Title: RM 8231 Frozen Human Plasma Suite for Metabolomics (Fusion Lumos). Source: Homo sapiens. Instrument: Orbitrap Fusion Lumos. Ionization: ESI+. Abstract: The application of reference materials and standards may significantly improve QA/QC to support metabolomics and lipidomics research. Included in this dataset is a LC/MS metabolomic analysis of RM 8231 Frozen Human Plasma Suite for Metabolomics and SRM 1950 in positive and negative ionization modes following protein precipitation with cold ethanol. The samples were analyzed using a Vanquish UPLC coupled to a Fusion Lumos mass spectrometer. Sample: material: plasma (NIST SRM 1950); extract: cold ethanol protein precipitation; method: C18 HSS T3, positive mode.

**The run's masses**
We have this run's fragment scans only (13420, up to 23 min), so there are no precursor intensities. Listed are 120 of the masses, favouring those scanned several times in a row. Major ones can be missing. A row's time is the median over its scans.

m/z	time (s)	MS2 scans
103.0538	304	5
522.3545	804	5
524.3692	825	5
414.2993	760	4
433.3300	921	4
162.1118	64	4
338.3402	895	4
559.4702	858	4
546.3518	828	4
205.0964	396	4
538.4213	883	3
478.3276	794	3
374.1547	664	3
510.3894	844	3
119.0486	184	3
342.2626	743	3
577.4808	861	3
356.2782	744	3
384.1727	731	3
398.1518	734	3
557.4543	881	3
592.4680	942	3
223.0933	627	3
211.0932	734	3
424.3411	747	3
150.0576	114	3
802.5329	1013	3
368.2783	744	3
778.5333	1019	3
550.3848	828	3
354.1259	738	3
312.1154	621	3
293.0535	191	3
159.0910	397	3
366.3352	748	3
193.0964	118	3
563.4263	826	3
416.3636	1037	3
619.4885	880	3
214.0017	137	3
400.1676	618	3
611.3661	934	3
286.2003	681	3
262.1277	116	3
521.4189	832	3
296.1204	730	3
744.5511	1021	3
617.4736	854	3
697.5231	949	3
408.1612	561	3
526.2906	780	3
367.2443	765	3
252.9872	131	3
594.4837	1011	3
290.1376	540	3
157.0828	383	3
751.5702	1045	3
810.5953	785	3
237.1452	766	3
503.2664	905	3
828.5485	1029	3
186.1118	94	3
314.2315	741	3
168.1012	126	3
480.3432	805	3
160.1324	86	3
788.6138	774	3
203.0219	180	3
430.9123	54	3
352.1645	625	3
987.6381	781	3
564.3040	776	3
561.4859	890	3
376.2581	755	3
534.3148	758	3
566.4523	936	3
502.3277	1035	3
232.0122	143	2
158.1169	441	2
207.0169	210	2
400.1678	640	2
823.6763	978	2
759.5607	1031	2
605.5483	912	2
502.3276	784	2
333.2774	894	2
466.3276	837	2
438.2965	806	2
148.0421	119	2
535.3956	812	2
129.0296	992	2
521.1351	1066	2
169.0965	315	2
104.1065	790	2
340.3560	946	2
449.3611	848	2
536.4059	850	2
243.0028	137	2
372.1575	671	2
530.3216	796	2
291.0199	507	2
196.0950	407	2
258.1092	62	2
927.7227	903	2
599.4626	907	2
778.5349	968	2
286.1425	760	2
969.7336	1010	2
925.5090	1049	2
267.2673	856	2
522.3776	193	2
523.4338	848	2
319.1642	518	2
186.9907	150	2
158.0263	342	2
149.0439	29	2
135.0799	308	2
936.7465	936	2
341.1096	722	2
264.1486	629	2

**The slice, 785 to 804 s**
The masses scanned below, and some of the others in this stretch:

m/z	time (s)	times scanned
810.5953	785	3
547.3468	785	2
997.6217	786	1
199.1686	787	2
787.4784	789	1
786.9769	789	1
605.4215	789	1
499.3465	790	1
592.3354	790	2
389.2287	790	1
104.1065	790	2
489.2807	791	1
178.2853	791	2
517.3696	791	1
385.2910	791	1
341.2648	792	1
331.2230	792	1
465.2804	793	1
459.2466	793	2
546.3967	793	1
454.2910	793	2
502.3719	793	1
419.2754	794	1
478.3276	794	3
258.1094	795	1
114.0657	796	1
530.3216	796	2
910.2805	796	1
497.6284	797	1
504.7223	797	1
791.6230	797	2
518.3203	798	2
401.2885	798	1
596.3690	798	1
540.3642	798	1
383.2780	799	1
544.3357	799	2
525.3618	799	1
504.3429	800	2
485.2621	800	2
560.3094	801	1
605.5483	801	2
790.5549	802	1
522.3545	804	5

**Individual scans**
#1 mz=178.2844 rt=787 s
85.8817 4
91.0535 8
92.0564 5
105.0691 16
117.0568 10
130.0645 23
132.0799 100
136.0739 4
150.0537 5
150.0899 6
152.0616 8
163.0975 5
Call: No formula scored well. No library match.

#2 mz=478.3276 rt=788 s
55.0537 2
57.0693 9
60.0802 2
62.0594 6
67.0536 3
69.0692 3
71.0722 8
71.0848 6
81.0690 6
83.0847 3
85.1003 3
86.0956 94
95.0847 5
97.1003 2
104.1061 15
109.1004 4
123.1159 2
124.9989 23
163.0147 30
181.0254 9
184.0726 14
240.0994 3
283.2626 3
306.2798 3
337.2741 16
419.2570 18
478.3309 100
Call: Small ions: 104.1061 C5H14NO+, 95.0847 C7H11+, 86.0956 C5H12N+, 81.0690 C6H9+, 71.0848 C5H11+, 62.0594 C2H8NO+, 57.0693 C4H9+. Formula candidates: C24H49NO6P+ 0.48. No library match.

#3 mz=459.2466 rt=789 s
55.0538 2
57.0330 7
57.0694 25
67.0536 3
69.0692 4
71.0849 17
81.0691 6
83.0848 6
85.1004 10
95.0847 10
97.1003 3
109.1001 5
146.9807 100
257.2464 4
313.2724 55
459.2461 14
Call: Best ion formula, uncertain: C21H41NaO7P+. Class: Glycerophospholipids.
Fragment ions: 57.0330 C3H5O+; 57.0694 C4H9+; 69.0692 C5H9+; 71.0849 C5H11+; 81.0691 C6H9+; 83.0848 C6H11+; 85.1004 C6H13+; 95.0847 C7H11+; 109.1001 C8H13+; 146.9807 C2H5NaO4P+; 313.2724 C19H37O3+ (loss of C2H4NaO4P); 459.2461 precursor
Candidates for C21H41O7P [M+Na]+, with the chance of each: CCCCCCCCCCCCCCCC(=O)OCC(O)COP1(=O)OCCO1 (in silico): 0.12; other: 0.88

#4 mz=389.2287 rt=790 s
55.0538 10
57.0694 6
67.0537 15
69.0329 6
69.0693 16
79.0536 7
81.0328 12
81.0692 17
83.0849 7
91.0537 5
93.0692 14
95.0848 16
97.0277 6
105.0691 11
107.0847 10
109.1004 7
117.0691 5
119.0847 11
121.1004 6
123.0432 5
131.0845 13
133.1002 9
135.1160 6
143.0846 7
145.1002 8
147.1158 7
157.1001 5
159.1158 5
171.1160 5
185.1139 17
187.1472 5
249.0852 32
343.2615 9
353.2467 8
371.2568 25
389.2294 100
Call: Likely formula C21H34O5 ([M+Na]+, ion C21H34NaO5+).
Fragment ions: 55.0538 C4H7+; 57.0694 C4H9+; 67.0537 C5H7+; 69.0329 C4H5O+; 69.0693 C5H9+; 79.0536 C6H7+; 81.0328 C5H5O+; 81.0692 C6H9+; 83.0849 C6H11+; 91.0537 C7H7+; 93.0692 C7H9+; 95.0848 C7H11+; 97.0277 C5H5O2+; 105.0691 C8H9+; 107.0847 C8H11+; 109.1004 C8H13+; 117.0691 C9H9+; 119.0847 C9H11+; 121.1004 C9H13+; 123.0432 C7H7O2+; 131.0845 C10H11+; 133.1002 C10H13+; 135.1160 C10H15+; 143.0846 C11H11+; 145.1002 C11H13+; 147.1158 C11H15+; 157.1001 C12H13+; 159.1158 C12H15+; 171.1160 C13H15+; 185.1139 C8H18NaO3+; 187.1472 C14H19+; 389.2294 precursor
Candidates for C21H34O5 [M+Na]+, with the chance of each: CC12CCC(O)CC1CCC1C2C(O)CC2(C)C1CCC2(O)C(=O)CO: 0.19; CCCCCC(O)C=CC1C(O)CC2OC(=CCCCC(=O)OC)CC21: 0.04; other: 0.77

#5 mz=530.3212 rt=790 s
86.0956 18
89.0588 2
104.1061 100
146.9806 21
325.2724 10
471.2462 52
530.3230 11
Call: A weak lead: LPC 17:1, C25H50NO7P, [M+Na]+.
Fragment ions: 86.0956 C5H12N+; 104.1061 C5H14NO+; 146.9806 C2H5NaO4P+; 325.2724 C20H37O3+; 471.2462 C22H41NaO7P+ (loss of C3H9N); 530.3230 precursor

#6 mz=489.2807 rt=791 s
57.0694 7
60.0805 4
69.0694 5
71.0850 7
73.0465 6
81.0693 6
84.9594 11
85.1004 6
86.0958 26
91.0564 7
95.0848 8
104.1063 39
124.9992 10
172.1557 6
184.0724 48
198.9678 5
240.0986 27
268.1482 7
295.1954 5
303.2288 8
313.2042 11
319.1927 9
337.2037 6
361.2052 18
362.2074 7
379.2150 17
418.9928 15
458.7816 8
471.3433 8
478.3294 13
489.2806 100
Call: Small ions: 104.1063 C5H14NO+, 95.0848 C7H11+, 86.0958 C5H12N+, 85.1004 C6H13+, 81.0693 C6H9+, 71.0850 C5H11+, 69.0694 C5H9+, 60.0805 C3H10N+, 57.0694 C4H9+. No formula scored well. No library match.

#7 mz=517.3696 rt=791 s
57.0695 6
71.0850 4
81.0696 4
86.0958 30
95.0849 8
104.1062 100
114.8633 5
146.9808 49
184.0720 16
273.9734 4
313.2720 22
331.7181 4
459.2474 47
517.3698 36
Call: Small ions: 104.1062 C5H14NO+, 95.0849 C7H11+, 86.0958 C5H12N+, 57.0695 C4H9+. No formula scored well. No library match.

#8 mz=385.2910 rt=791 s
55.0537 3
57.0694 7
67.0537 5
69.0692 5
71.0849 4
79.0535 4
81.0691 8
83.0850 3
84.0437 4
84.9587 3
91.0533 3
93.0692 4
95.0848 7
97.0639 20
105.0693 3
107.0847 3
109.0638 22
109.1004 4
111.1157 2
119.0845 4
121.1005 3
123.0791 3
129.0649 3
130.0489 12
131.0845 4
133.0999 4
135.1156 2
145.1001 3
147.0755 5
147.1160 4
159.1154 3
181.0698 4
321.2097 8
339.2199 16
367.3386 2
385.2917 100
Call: Small ions: 159.1154 C12H15+, 147.1160 C11H15+, 147.0755 C5H11N2O3+, 145.1001 C11H13+, 135.1156 C10H15+, 133.0999 C10H13+, 131.0845 C10H11+, 130.0489 C5H8NO3+, 129.0649 C5H9N2O2+, 121.1005 C9H13+, 119.0845 C9H11+, 111.1157 C8H15+, 109.1004 C8H13+, 109.0638 C7H9O+, 107.0847 C8H11+, 105.0693 C8H9+, 97.0639 C6H9O+, 95.0848 C7H11+, 93.0692 C7H9+, 91.0533 C7H7+, 84.0437 C4H6NO+, 83.0850 C6H11+, 81.0691 C6H9+, 79.0535 C6H7+, 71.0849 C5H11+, 69.0692 C5H9+, 67.0537 C5H7+, 57.0694 C4H9+, 55.0537 C4H7+. No formula scored well. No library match.

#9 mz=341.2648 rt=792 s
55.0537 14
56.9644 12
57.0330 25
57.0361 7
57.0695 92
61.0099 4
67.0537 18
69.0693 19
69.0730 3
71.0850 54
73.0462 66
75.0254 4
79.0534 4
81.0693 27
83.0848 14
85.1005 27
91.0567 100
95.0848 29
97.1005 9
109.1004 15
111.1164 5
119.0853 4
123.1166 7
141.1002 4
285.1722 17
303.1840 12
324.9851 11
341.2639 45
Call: Best ion formula, uncertain: C18H38NaO4+.
Fragment ions: 55.0537 C4H7+; 57.0330 C3H5O+; 57.0695 C4H9+; 67.0537 C5H7+; 69.0693 C5H9+; 71.0850 C5H11+; 81.0693 C6H9+; 83.0848 C6H11+; 85.1005 C6H13+; 95.0848 C7H11+; 97.1005 C7H13+; 109.1004 C8H13+; 111.1164 C8H15+; 119.0853 C9H11+; 123.1166 C9H15+; 341.2639 precursor
Candidates for C18H38O4 [M+Na]+, with the chance of each: 1-O-(2R-hydroxy-pentadecyl)-glycerol, CCCCCCCCCCCCCC(O)COCC(O)CO: 0.15; other: 0.85

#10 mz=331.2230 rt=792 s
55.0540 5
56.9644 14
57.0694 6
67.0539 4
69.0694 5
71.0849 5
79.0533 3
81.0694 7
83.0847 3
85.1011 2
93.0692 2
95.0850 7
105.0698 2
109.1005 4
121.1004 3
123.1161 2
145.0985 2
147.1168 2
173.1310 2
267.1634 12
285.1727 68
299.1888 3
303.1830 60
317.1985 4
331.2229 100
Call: Best ion formula, uncertain: C19H32NaO3+. This ion alone may not settle the call. Some main peaks are unassigned, so the spectrum may be mixed.

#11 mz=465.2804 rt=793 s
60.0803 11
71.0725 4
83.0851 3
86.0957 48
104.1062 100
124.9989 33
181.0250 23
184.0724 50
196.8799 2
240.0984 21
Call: Small ions: 104.1062 C5H14NO+, 86.0957 C5H12N+, 60.0803 C3H10N+. No formula scored well. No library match.

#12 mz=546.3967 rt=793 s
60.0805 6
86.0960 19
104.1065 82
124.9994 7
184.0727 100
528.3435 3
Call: Small ions: 104.1065 C5H14NO+, 86.0960 C5H12N+, 60.0805 C3H10N+. No formula scored well. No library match.

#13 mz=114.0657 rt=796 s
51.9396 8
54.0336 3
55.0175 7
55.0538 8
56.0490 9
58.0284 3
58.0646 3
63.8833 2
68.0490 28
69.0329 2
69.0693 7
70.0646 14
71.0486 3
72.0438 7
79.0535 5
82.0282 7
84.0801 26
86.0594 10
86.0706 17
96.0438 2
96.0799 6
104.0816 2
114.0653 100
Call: Likely formula C4H7N3O ([M+H]+, ion C4H8N3O+).

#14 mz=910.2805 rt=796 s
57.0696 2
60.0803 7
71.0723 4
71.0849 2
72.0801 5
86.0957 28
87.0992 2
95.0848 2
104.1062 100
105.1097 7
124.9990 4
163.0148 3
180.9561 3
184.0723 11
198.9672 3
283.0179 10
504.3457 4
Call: Small ions: 104.1062 C5H14NO+, 86.0957 C5H12N+, 72.0801 C4H10N+, 60.0803 C3H10N+. No formula scored well. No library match.

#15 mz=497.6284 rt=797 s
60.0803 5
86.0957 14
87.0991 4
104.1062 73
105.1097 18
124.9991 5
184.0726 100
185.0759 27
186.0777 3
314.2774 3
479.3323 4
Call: Small ions: 104.1062 C5H14NO+, 86.0957 C5H12N+, 60.0803 C3H10N+. No formula scored well. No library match.

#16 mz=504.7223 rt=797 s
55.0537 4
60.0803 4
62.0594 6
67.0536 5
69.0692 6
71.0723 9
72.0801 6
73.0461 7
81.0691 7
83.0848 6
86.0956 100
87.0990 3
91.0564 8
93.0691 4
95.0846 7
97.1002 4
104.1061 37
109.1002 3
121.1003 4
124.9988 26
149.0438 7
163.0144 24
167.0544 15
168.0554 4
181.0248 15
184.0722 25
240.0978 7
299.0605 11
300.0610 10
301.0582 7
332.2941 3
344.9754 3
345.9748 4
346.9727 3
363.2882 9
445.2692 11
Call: Small ions: 149.0438 C5H9O5+, 104.1061 C5H14NO+, 95.0846 C7H11+, 86.0956 C5H12N+, 83.0848 C6H11+, 81.0691 C6H9+, 72.0801 C4H10N+, 69.0692 C5H9+, 62.0594 C2H8NO+. No formula scored well. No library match.

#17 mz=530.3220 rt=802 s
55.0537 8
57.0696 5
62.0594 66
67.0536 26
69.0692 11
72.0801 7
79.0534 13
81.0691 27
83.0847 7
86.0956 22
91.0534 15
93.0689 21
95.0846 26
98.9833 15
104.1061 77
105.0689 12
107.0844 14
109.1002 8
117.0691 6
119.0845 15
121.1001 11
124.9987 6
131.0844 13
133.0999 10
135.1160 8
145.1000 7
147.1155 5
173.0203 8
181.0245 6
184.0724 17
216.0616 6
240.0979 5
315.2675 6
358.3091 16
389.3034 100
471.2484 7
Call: Composition C27H49NO7P+; not identified further. Class: Glycerophospholipids.
Fragment ions: 55.0537 C4H7+; 57.0696 C4H9+; 62.0594 C2H8NO+; 67.0536 C5H7+; 69.0692 C5H9+; 72.0801 C4H10N+; 79.0534 C6H7+; 81.0691 C6H9+; 83.0847 C6H11+; 86.0956 C5H12N+; 91.0534 C7H7+; 93.0689 C7H9+; 95.0846 C7H11+; 98.9833 H4O4P+; 104.1061 C5H14NO+; 105.0689 C8H9+; 107.0844 C8H11+; 109.1002 C8H13+; 117.0691 C9H9+; 119.0845 C9H11+; 121.1001 C9H13+; 124.9987 C2H6O4P+; 131.0844 C10H11+; 133.0999 C10H13+; 135.1160 C10H15+; 145.1000 C11H13+; 147.1155 C11H15+; 173.0203 C3H10O6P+; 181.0245 C5H10O5P+; 184.0724 C5H15NO4P+; 216.0616 C5H15NO6P+; 240.0979 C8H19NO5P+; 358.3091 C24H40NO+ (loss of C3H9O6P); 389.3034 C25H41O3+ (loss of C2H8NO4P); 471.2484 C24H40O7P+ (loss of C3H9N)

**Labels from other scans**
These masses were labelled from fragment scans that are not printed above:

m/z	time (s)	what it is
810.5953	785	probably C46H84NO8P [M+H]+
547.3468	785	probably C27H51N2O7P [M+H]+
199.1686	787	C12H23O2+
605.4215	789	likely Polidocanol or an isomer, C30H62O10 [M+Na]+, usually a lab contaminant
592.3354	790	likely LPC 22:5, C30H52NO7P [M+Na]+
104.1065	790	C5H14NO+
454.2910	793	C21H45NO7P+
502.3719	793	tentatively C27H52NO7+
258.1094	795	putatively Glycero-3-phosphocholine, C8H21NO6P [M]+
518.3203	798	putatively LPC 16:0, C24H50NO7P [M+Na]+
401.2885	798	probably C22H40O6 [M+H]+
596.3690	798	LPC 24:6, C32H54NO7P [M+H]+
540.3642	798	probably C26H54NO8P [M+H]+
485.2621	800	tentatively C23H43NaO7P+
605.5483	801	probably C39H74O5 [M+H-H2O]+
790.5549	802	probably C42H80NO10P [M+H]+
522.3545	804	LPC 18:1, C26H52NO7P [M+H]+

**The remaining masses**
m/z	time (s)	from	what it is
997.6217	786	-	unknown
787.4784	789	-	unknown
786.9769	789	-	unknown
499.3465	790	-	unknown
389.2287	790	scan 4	probably C21H34O5 [M+Na]+
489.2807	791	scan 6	unknown
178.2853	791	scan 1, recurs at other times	unknown (perhaps background, or a peak's tail)
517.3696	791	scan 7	unknown
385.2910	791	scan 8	unknown
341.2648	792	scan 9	tentatively C18H38NaO4+
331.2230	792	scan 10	tentatively C19H32NaO3+ (the spectrum may be mixed)
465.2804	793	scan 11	unknown
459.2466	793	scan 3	tentatively C21H41NaO7P+
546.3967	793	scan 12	unknown
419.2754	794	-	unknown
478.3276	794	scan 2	unknown
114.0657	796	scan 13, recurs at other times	probably C4H7N3O [M+H]+ (perhaps background, or a peak's tail)
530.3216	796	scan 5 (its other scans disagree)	tentatively LPC 17:1, C25H50NO7P [M+Na]+, often an added standard
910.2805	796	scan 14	unknown
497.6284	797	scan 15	unknown
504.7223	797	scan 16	unknown
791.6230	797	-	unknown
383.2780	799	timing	probably [M+H-H2O]+ of the molecule that gives 401.2885 (C22H40O6)
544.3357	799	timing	probably [M+Na]+ of the molecule that gives 522.3545 (LPC 18:1)
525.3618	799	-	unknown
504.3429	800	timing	probably [M+H-2H2O]+ of the molecule that gives 540.3642 (C26H54NO8P)
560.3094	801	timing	probably [M+K]+ of the molecule that gives 522.3545 (LPC 18:1)

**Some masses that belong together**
- At 798 s, 2 masses probably come from one molecule, C22H40O6: 401.2885 [M+H]+ and 383.2780 [M+H-H2O]+.
- At 798 s, 2 masses probably come from one molecule, C26H54NO8P: 540.3642 [M+H]+ and 504.3429 [M+H-2H2O]+.
- At 804 s, 3 masses probably come from one molecule, LPC 18:1 (C26H52NO7P): 522.3545 [M+H]+, 544.3357 [M+Na]+ and 560.3094 [M+K]+.